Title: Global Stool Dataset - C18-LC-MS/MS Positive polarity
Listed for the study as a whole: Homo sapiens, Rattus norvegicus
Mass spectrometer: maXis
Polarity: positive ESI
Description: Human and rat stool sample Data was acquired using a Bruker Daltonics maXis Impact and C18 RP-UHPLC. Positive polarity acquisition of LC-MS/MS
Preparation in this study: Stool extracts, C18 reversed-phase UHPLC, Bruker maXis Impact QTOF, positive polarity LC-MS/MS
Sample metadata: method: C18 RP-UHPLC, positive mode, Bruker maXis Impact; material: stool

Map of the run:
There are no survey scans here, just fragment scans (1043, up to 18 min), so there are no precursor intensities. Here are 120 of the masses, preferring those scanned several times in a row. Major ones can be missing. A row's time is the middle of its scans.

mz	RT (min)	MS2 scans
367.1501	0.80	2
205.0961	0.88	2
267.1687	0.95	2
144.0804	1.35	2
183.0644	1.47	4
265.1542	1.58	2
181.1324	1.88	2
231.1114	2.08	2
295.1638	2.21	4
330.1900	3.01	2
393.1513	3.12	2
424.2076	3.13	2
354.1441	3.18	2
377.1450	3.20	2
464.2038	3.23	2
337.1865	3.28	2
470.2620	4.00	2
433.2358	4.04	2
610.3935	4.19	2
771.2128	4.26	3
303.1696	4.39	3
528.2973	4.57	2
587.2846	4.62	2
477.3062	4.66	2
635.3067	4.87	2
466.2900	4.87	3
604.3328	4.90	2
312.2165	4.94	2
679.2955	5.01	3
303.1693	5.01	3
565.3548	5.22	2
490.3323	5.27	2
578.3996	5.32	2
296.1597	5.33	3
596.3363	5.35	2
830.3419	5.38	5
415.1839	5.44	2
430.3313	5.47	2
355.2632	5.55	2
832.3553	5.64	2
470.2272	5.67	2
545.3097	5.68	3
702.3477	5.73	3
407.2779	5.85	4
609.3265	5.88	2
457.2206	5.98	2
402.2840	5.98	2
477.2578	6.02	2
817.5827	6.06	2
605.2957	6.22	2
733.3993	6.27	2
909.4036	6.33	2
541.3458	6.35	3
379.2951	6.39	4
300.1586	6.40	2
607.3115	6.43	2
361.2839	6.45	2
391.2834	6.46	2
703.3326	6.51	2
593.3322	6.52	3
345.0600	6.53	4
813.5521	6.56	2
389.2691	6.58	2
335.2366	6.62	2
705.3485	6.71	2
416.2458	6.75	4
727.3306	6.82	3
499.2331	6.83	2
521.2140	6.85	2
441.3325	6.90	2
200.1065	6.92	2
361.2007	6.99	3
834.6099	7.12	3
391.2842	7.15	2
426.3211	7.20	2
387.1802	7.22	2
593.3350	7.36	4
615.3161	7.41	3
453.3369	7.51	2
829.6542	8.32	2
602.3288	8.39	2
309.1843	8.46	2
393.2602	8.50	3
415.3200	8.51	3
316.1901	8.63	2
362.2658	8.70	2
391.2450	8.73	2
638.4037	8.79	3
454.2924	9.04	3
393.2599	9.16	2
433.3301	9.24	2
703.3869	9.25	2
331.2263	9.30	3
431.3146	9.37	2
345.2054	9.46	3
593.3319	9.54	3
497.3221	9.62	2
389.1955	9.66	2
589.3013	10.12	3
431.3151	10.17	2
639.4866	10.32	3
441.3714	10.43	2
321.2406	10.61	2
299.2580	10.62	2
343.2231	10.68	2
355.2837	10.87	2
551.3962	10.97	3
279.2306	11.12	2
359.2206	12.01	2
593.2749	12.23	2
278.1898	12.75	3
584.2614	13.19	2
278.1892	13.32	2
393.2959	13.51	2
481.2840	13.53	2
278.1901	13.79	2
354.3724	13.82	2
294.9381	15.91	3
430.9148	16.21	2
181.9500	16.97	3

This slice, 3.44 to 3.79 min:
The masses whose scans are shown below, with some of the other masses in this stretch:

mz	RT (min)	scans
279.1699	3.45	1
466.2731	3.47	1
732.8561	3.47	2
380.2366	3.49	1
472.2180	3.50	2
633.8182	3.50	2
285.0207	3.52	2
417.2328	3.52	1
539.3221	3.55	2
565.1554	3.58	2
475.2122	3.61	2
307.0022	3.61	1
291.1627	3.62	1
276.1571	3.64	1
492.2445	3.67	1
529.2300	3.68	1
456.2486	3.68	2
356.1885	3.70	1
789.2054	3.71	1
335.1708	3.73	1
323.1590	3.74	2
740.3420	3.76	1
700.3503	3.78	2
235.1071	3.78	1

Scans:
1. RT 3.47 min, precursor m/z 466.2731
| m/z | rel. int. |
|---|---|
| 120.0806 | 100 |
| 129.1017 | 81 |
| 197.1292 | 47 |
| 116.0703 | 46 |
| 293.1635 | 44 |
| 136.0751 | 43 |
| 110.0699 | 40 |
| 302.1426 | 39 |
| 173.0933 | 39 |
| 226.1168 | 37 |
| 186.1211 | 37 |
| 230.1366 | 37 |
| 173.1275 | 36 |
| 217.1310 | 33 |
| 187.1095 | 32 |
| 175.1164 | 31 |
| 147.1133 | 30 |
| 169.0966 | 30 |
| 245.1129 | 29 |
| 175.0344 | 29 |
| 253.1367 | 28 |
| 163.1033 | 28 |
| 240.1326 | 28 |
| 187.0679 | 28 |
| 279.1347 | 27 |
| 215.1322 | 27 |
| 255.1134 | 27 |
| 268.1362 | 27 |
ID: Low-mass fragments fit 120.0806 C8H10N+, 116.0703 C5H10NO2+. Often a marker: 120.0806 (phenylalanine immonium); isomers are possible.

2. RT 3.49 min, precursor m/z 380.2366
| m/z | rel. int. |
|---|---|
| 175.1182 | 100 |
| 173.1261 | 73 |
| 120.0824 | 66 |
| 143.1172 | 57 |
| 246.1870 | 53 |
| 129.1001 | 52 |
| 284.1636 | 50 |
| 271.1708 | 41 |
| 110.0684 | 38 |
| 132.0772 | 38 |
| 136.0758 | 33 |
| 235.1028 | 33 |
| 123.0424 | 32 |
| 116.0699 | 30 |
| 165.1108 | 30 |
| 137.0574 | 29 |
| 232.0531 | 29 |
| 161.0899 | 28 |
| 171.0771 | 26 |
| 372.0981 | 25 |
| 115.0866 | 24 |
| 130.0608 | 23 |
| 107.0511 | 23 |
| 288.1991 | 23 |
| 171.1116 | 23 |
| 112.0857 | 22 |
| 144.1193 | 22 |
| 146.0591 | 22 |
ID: Low-mass fragments fit 136.0758 C8H10NO+, 116.0699 C5H10NO2+, 115.0866 C5H11N2O+. Often a marker: 136.0758 (tyrosine immonium); isomers are possible.

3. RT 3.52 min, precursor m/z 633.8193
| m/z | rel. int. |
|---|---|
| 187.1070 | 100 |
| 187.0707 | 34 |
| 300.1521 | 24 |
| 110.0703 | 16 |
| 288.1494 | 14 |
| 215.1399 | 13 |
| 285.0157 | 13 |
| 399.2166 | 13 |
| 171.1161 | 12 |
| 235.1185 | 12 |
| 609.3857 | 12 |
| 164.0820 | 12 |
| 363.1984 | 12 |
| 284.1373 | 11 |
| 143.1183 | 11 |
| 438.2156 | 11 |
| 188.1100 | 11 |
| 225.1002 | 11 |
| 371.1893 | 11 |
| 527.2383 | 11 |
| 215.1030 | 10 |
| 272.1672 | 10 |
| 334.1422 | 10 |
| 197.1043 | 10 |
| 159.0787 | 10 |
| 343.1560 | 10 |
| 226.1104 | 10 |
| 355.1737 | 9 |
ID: Low-mass fragments fit 171.1161 C13H15+, 143.1183 C7H15N2O+, 110.0703 C5H8N3+. Often a marker: 110.0703 (histidine immonium); isomers are possible.

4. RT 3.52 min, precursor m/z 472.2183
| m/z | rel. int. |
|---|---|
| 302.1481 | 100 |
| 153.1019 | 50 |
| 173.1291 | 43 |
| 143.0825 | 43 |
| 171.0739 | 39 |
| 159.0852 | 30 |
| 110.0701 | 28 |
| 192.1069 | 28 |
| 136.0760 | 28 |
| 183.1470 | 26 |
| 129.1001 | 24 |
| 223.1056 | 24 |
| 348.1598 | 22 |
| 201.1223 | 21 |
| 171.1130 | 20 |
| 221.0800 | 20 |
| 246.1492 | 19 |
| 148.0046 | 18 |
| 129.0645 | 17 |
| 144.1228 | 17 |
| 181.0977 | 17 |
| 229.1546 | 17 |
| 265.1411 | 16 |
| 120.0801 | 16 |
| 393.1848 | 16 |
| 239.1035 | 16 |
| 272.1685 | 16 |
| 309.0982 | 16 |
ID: Low-mass fragments fit 144.1228 C5H14N5+, 136.0760 C8H10NO+, 120.0801 C8H10N+. Often a marker: 136.0760 (tyrosine immonium), 120.0801 (phenylalanine immonium); isomers are possible.

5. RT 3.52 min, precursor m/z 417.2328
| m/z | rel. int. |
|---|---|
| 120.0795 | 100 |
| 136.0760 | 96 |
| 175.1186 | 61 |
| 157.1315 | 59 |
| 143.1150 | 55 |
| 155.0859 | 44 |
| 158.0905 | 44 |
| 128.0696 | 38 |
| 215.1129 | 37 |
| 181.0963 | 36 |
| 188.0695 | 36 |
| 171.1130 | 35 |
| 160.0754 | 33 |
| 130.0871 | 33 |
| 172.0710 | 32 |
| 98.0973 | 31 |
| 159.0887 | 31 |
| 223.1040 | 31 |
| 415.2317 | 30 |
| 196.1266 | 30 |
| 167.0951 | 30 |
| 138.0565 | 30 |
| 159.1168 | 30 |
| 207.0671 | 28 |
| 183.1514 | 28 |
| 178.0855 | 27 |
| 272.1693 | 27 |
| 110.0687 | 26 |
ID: Low-mass fragments fit 159.1168 C12H15+, 155.0859 C12H11+, 136.0760 C8H10NO+. Often a marker: 136.0760 (tyrosine immonium); isomers are possible.

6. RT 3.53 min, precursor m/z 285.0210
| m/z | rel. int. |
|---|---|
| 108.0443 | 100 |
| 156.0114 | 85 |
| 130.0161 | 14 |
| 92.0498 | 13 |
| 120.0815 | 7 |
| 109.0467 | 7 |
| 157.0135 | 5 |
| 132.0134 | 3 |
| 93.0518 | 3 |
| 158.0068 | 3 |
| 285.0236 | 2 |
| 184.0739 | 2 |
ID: [M+H]+ of C10H9ClN4O2S, probably Sulfachloropyridazine, Nc1ccc(S(=O)(=O)Nc2ccc(Cl)nn2)cc1. Likely class: Benzene and substituted derivatives.
Peak assignments:
92.0498 C6H6N+ from *c1ccc(N)cc1
108.0443 C6H6NO+
130.0161 C4H5ClN3+ from *Nc1ccc(Cl)nn1
156.0114 C6H6NO2S+ from *S(=O)(=O)c1ccc(N)cc1
Ranked candidates for C10H9ClN4O2S [M+H]+:
Sulfachloropyridazine, Nc1ccc(S(=O)(=O)Nc2ccc(Cl)nn2)cc1 0.89
Sulfaclozine, Nc1ccc(S(=O)(=O)Nc2cncc(Cl)n2)cc1 0.04
none of these 0.07

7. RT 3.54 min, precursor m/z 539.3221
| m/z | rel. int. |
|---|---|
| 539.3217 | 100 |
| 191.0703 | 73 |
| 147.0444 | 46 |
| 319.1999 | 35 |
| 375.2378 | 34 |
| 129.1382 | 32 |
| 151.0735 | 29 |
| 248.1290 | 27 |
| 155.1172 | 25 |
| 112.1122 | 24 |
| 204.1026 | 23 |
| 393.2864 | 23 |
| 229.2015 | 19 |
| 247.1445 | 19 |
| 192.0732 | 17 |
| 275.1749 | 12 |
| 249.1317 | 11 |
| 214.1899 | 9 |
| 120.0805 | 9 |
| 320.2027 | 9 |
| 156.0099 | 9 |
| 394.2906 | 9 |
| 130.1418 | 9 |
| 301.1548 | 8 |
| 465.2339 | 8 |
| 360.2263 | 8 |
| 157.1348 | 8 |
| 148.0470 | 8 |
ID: Likely formula C30H42N4O5 ([M+H]+, ion C30H43N4O5+).
Peak assignments:
112.1122 C7H14N+
120.0805 C8H10N+
129.1382 C7H17N2+
147.0444 C9H7O2+
151.0735 C7H9N3O+•
155.1172 C8H15N2O+
191.0703 C11H11O3+
214.1899 C11H24N3O+
229.2015 C11H25N4O+
247.1445 C14H19N2O2+
248.1290 C17H16N2+•
275.1749 C16H23N2O2+
301.1548 C17H21N2O3+
319.1999 C18H27N2O3+
360.2263 C20H30N3O3+
375.2378 C20H31N4O3+
465.2339 C27H33N2O5+
539.3217 C30H43N4O5+ (precursor)
Ranked candidates for C30H42N4O5 [M+H]+:
COc1ccc(C=CC(=O)N2CCCCNCCCNC(c3ccc(O)cc3)CC(=O)NCCC2)cc1OC (in silico) 0.13
none of these 0.87

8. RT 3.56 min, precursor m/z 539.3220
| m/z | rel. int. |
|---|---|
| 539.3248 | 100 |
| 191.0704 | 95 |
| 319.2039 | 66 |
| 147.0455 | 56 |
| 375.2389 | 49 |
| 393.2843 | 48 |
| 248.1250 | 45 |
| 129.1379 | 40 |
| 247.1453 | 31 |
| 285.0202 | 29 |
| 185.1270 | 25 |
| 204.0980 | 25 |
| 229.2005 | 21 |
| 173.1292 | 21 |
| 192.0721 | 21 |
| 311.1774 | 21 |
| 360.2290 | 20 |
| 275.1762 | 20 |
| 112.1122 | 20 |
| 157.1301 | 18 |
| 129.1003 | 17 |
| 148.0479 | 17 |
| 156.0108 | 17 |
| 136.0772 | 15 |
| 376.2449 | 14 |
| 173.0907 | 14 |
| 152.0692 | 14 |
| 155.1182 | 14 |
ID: Likely formula C30H42N4O5 ([M+H]+, ion C30H43N4O5+).
Peak assignments:
112.1122 C7H14N+
129.1379 C7H17N2+
152.0692 C8H10NO2+
155.1182 C8H15N2O+
173.0907 C7H13N2O3+
185.1270 C9H17N2O2+
191.0704 C11H11O3+
204.0980 C7H14N3O4+
229.2005 C11H25N4O+
247.1453 C19H19+
248.1250 C12H16N4O2+•
275.1762 C21H23+
319.2039 C23H27O+
393.2843 C21H37N4O3+
539.3248 C30H43N4O5+ (precursor)
Ranked candidates for C30H42N4O5 [M+H]+:
COc1ccc(C=CC(=O)N2CCCCNCCCNC(c3ccc(O)cc3)CC(=O)NCCC2)cc1OC (in silico) 0.13
none of these 0.87

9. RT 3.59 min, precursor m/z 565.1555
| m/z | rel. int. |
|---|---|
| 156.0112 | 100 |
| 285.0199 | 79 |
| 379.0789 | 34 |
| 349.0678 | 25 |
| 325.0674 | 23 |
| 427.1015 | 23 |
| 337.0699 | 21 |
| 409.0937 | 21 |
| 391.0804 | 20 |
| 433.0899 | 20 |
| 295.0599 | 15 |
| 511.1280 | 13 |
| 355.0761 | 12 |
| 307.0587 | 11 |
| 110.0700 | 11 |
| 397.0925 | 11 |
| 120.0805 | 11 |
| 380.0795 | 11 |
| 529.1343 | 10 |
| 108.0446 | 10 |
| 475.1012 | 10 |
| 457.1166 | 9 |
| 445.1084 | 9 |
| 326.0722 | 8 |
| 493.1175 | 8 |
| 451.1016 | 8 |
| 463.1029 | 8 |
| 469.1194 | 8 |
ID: Mass differences fit 2 H2O to 529.1343. Low-mass fragments fit 120.0805 C8H10N+, 108.0446 C6H6NO+.

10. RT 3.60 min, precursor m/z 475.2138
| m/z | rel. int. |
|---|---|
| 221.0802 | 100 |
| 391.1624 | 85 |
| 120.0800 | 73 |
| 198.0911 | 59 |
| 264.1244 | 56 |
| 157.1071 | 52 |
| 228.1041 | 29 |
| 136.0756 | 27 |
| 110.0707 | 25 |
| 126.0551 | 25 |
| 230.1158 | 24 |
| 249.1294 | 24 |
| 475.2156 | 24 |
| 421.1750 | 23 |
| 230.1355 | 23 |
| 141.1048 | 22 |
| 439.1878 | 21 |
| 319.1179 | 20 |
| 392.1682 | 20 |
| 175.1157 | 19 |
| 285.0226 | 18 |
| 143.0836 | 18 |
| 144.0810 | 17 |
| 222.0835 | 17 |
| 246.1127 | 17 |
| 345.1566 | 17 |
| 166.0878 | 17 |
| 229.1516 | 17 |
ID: Low-mass fragments fit 157.1071 C6H13N4O+, 144.0810 C10H10N+, 136.0756 C8H10NO+, 126.0551 C6H8NO2+, 120.0800 C8H10N+. Often a marker: 136.0756 (tyrosine immonium), 120.0800 (phenylalanine immonium); isomers are possible.

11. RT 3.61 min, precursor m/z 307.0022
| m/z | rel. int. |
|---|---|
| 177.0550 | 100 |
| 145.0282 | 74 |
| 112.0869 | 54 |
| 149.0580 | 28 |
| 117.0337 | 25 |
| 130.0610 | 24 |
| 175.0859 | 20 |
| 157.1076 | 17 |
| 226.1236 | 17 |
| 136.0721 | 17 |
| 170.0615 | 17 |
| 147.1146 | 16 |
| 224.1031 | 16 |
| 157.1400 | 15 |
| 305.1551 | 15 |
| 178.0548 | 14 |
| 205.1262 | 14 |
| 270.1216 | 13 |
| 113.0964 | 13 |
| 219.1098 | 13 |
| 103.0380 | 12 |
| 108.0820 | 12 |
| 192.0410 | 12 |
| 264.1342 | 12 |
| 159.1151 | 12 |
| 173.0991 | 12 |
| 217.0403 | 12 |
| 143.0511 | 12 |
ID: The ion is C10H9ClN4NaO2S+. Another ion of the same compound would help confirm this. Some main peaks are unassigned, so the spectrum may be mixed.

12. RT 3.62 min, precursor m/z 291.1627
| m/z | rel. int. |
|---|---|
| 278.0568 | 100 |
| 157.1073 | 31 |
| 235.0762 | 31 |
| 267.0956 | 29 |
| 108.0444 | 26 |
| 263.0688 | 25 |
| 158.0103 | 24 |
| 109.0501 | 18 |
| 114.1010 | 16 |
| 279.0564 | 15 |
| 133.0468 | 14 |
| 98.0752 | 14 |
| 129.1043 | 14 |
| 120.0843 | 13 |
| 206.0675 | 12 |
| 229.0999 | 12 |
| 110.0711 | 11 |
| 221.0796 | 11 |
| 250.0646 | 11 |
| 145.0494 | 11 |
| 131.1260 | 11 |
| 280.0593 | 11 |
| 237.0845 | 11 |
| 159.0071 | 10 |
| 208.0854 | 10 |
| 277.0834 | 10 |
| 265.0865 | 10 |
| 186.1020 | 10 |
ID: Low-mass fragments fit 114.1010 C5H12N3+.

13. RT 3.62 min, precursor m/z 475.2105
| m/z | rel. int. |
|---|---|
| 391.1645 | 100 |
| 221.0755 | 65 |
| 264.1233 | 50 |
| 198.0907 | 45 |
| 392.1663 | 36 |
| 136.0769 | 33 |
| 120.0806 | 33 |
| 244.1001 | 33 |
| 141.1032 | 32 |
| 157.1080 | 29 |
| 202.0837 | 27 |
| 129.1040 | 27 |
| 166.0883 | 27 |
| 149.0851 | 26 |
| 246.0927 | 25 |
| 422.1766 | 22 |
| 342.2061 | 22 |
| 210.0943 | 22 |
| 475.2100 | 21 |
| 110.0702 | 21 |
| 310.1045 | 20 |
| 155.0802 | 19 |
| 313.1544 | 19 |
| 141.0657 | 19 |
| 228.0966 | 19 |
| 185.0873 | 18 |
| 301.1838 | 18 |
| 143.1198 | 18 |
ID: Mass differences fit C6H10O5 to 313.1544. Low-mass fragments fit 120.0806 C8H10N+, 110.0702 C5H8N3+. Often a marker: 120.0806 (phenylalanine immonium), 110.0702 (histidine immonium); isomers are possible.

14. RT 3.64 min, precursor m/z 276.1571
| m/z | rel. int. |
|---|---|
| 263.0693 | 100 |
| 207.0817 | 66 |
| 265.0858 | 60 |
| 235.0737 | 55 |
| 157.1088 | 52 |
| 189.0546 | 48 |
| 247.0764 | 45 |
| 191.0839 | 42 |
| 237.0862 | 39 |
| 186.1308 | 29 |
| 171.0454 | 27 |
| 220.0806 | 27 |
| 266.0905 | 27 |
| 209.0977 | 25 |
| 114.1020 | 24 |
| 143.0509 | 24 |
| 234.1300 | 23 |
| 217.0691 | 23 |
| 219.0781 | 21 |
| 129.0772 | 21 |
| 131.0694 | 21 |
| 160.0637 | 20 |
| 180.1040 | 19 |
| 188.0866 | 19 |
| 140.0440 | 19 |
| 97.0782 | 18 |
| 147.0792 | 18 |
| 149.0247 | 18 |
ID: Unassigned.

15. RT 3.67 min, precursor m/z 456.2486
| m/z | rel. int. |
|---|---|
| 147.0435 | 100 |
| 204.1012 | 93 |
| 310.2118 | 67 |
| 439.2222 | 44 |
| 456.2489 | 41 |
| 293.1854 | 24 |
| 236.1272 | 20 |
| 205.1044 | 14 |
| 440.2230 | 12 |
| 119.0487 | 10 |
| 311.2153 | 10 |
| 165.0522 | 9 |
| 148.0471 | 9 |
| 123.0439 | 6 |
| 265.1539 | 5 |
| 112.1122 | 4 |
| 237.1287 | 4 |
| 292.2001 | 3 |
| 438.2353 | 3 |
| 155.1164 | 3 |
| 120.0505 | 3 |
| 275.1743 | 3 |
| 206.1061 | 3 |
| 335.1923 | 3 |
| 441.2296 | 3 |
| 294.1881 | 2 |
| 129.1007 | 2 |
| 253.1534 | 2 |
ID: The ion is C25H34N3O5+. Likely class: Cinnamic acids and derivatives.
Peak assignments:
112.1122 C7H14N+
119.0487 C8H7O+
123.0439 C7H7O2+
147.0435 C9H7O2+
204.1012 C12H14NO2+
236.1272 C13H18NO3+
265.1539 C14H21N2O3+
293.1854 C16H25N2O3+
310.2118 C16H28N3O3+
439.2222 C25H31N2O5+
456.2489 C25H34N3O5+ (precursor)

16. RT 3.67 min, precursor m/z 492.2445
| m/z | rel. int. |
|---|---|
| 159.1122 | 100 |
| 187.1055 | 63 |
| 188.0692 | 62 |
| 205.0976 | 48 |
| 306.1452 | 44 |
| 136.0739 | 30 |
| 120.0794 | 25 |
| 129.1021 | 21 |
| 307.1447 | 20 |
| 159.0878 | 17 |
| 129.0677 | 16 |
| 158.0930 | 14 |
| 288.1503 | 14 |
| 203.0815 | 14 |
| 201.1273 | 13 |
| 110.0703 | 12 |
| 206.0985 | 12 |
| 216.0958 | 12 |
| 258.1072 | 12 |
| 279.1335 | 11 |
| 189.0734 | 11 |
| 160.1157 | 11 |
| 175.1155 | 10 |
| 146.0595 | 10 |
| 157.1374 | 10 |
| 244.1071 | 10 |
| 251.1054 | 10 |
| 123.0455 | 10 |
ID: Likely formula C23H33N5O7 ([M+H]+, ion C23H34N5O7+).
Peak assignments:
110.0703 C5H8N3+
120.0794 C8H10N+
129.1021 C6H13N2O+
146.0595 C9H8NO+
159.0878 C5H11N4O2+
159.1122 C7H15N2O2+
188.0692 C11H10NO2+
201.1273 C14H17O+
203.0815 C11H11N2O2+
205.0976 C11H13N2O2+
216.0958 C8H14N3O4+
244.1071 C13H14N3O2+
251.1054 C17H15O2+
258.1072 C10H16N3O5+
279.1335 C14H19N2O4+
288.1503 C7H22N5O7+
Ranked candidates for C23H33N5O7 [M+H]+:
CC(C)C(NC(=O)C(N)CO)C(=O)NC(C(=O)NC(Cc1c[nH]c2ccccc12)C(=O)O)C(C)O (in silico) 0.21
none of these 0.79

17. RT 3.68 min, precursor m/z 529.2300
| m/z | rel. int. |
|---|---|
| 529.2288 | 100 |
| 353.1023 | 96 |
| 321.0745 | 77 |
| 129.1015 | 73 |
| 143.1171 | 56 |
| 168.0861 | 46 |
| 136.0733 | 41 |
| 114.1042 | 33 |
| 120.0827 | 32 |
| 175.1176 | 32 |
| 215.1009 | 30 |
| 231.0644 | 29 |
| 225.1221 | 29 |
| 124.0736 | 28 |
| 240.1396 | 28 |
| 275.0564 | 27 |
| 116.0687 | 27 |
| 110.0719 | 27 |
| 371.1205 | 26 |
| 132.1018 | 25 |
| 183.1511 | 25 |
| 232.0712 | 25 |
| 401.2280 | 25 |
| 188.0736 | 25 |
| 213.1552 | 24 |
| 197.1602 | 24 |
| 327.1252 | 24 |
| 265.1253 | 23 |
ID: Low-mass fragments fit 132.1018 C6H14NO2+.

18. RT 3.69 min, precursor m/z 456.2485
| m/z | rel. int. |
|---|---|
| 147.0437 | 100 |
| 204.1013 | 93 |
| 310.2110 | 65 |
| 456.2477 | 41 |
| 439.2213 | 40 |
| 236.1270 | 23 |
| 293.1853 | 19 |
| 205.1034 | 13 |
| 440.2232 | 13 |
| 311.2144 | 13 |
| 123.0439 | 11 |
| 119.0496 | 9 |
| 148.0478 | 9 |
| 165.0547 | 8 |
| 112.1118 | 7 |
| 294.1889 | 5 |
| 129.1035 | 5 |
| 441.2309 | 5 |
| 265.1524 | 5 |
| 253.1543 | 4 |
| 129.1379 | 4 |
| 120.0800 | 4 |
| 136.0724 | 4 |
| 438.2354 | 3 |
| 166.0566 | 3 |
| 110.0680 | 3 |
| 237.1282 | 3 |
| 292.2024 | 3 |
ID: The ion is C25H34N3O5+. Likely class: Cinnamic acids and derivatives.
Peak assignments:
112.1118 C7H14N+
119.0496 C8H7O+
123.0439 C7H7O2+
129.1379 C7H17N2+
147.0437 C9H7O2+
165.0547 C9H9O3+
204.1013 C12H14NO2+
236.1270 C13H18NO3+
253.1543 C13H21N2O3+
265.1524 C14H21N2O3+
293.1853 C16H25N2O3+
310.2110 C16H28N3O3+
439.2213 C25H31N2O5+
456.2477 C25H34N3O5+ (precursor)

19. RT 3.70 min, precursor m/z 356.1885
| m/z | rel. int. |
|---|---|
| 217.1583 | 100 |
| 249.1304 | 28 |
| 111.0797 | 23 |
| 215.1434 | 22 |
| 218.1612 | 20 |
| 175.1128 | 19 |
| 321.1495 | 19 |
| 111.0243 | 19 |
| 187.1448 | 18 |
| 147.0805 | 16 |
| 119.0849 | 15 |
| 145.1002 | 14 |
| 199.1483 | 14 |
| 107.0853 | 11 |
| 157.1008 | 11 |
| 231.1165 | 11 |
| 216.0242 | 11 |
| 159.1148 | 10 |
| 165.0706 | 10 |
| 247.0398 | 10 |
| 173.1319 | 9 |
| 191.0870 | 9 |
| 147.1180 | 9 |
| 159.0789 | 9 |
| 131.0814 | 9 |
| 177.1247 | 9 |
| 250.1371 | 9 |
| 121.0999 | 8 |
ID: The ion is C18H30NO4S+.
Peak assignments:
107.0853 C8H11+
111.0797 C7H11O+
119.0849 C9H11+
121.0999 C9H13+
145.1002 C11H13+
147.0805 C10H11O+
157.1008 C12H13+
159.0789 C11H11O+
173.1319 C13H17+
191.0870 C12H15S+
199.1483 C15H19+
215.1434 C15H19O+
217.1583 C15H21O+
249.1304 C15H21OS+
321.1495 C18H25O3S+

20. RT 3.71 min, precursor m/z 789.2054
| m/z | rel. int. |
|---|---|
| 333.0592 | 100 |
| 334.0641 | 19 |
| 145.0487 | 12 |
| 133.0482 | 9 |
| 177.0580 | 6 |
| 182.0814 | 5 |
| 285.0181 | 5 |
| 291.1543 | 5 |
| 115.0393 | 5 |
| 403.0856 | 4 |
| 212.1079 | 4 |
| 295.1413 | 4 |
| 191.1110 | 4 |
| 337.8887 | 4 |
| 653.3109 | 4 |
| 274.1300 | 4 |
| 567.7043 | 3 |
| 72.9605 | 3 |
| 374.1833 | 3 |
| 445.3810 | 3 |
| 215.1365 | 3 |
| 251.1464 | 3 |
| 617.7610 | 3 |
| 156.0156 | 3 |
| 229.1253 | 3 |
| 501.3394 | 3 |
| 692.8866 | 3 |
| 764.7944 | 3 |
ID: Likely formula C33H40O22 ([M+H]+, ion C33H41O22+).
Peak assignments:
115.0393 C5H7O3+
133.0482 C5H9O4+
145.0487 C6H9O4+
333.0592 C16H13O8+
403.0856 C16H19O12+

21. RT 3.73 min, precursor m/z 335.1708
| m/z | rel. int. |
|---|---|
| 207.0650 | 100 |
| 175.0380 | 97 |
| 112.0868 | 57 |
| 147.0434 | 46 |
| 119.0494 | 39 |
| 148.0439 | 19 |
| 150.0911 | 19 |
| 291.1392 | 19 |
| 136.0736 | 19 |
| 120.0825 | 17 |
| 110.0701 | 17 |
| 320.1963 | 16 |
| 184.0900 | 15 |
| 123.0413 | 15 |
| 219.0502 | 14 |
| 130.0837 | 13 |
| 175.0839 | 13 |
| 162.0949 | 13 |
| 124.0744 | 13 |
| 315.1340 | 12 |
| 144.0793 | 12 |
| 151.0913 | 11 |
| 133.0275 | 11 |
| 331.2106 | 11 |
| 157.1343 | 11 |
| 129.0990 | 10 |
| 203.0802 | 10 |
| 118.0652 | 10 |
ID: Formula candidates: C16H23N4O4+, score 0.25. Low-mass fragments fit 118.0652 C8H8N+.

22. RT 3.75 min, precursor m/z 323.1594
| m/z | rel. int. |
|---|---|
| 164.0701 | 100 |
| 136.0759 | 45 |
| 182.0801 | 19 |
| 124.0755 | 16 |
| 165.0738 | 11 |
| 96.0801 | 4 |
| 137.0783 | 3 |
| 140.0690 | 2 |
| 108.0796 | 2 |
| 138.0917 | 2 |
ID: Tentative composition C16H23N2O5+.
Peak assignments:
124.0755 C7H10NO+
136.0759 C8H10NO+
164.0701 C9H10NO2+
182.0801 C9H12NO3+

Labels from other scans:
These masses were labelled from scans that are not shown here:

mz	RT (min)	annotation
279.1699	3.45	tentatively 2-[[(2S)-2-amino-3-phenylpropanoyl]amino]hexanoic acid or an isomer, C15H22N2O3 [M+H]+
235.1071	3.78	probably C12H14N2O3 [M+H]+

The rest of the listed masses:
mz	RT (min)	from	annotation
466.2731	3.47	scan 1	unassigned
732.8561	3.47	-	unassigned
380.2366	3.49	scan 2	unassigned
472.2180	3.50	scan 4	unassigned
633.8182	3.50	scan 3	unassigned
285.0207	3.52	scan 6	likely Sulfachloropyridazine, C10H9ClN4O2S [M+H]+, often an added standard
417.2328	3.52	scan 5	unassigned
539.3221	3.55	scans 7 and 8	probably C30H42N4O5 [M+H]+
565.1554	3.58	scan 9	unassigned
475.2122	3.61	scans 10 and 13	unassigned
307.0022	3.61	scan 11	probably C10H9ClN4NaO2S+ (the spectrum may be mixed)
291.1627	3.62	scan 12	unassigned
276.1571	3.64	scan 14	unassigned
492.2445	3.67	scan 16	probably C23H33N5O7 [M+H]+
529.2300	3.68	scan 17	unassigned
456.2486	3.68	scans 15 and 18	C25H34N3O5+
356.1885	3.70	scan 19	C18H30NO4S+
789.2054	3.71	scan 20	probably C33H40O22 [M+H]+
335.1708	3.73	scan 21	unassigned
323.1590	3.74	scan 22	tentatively C16H23N2O5+
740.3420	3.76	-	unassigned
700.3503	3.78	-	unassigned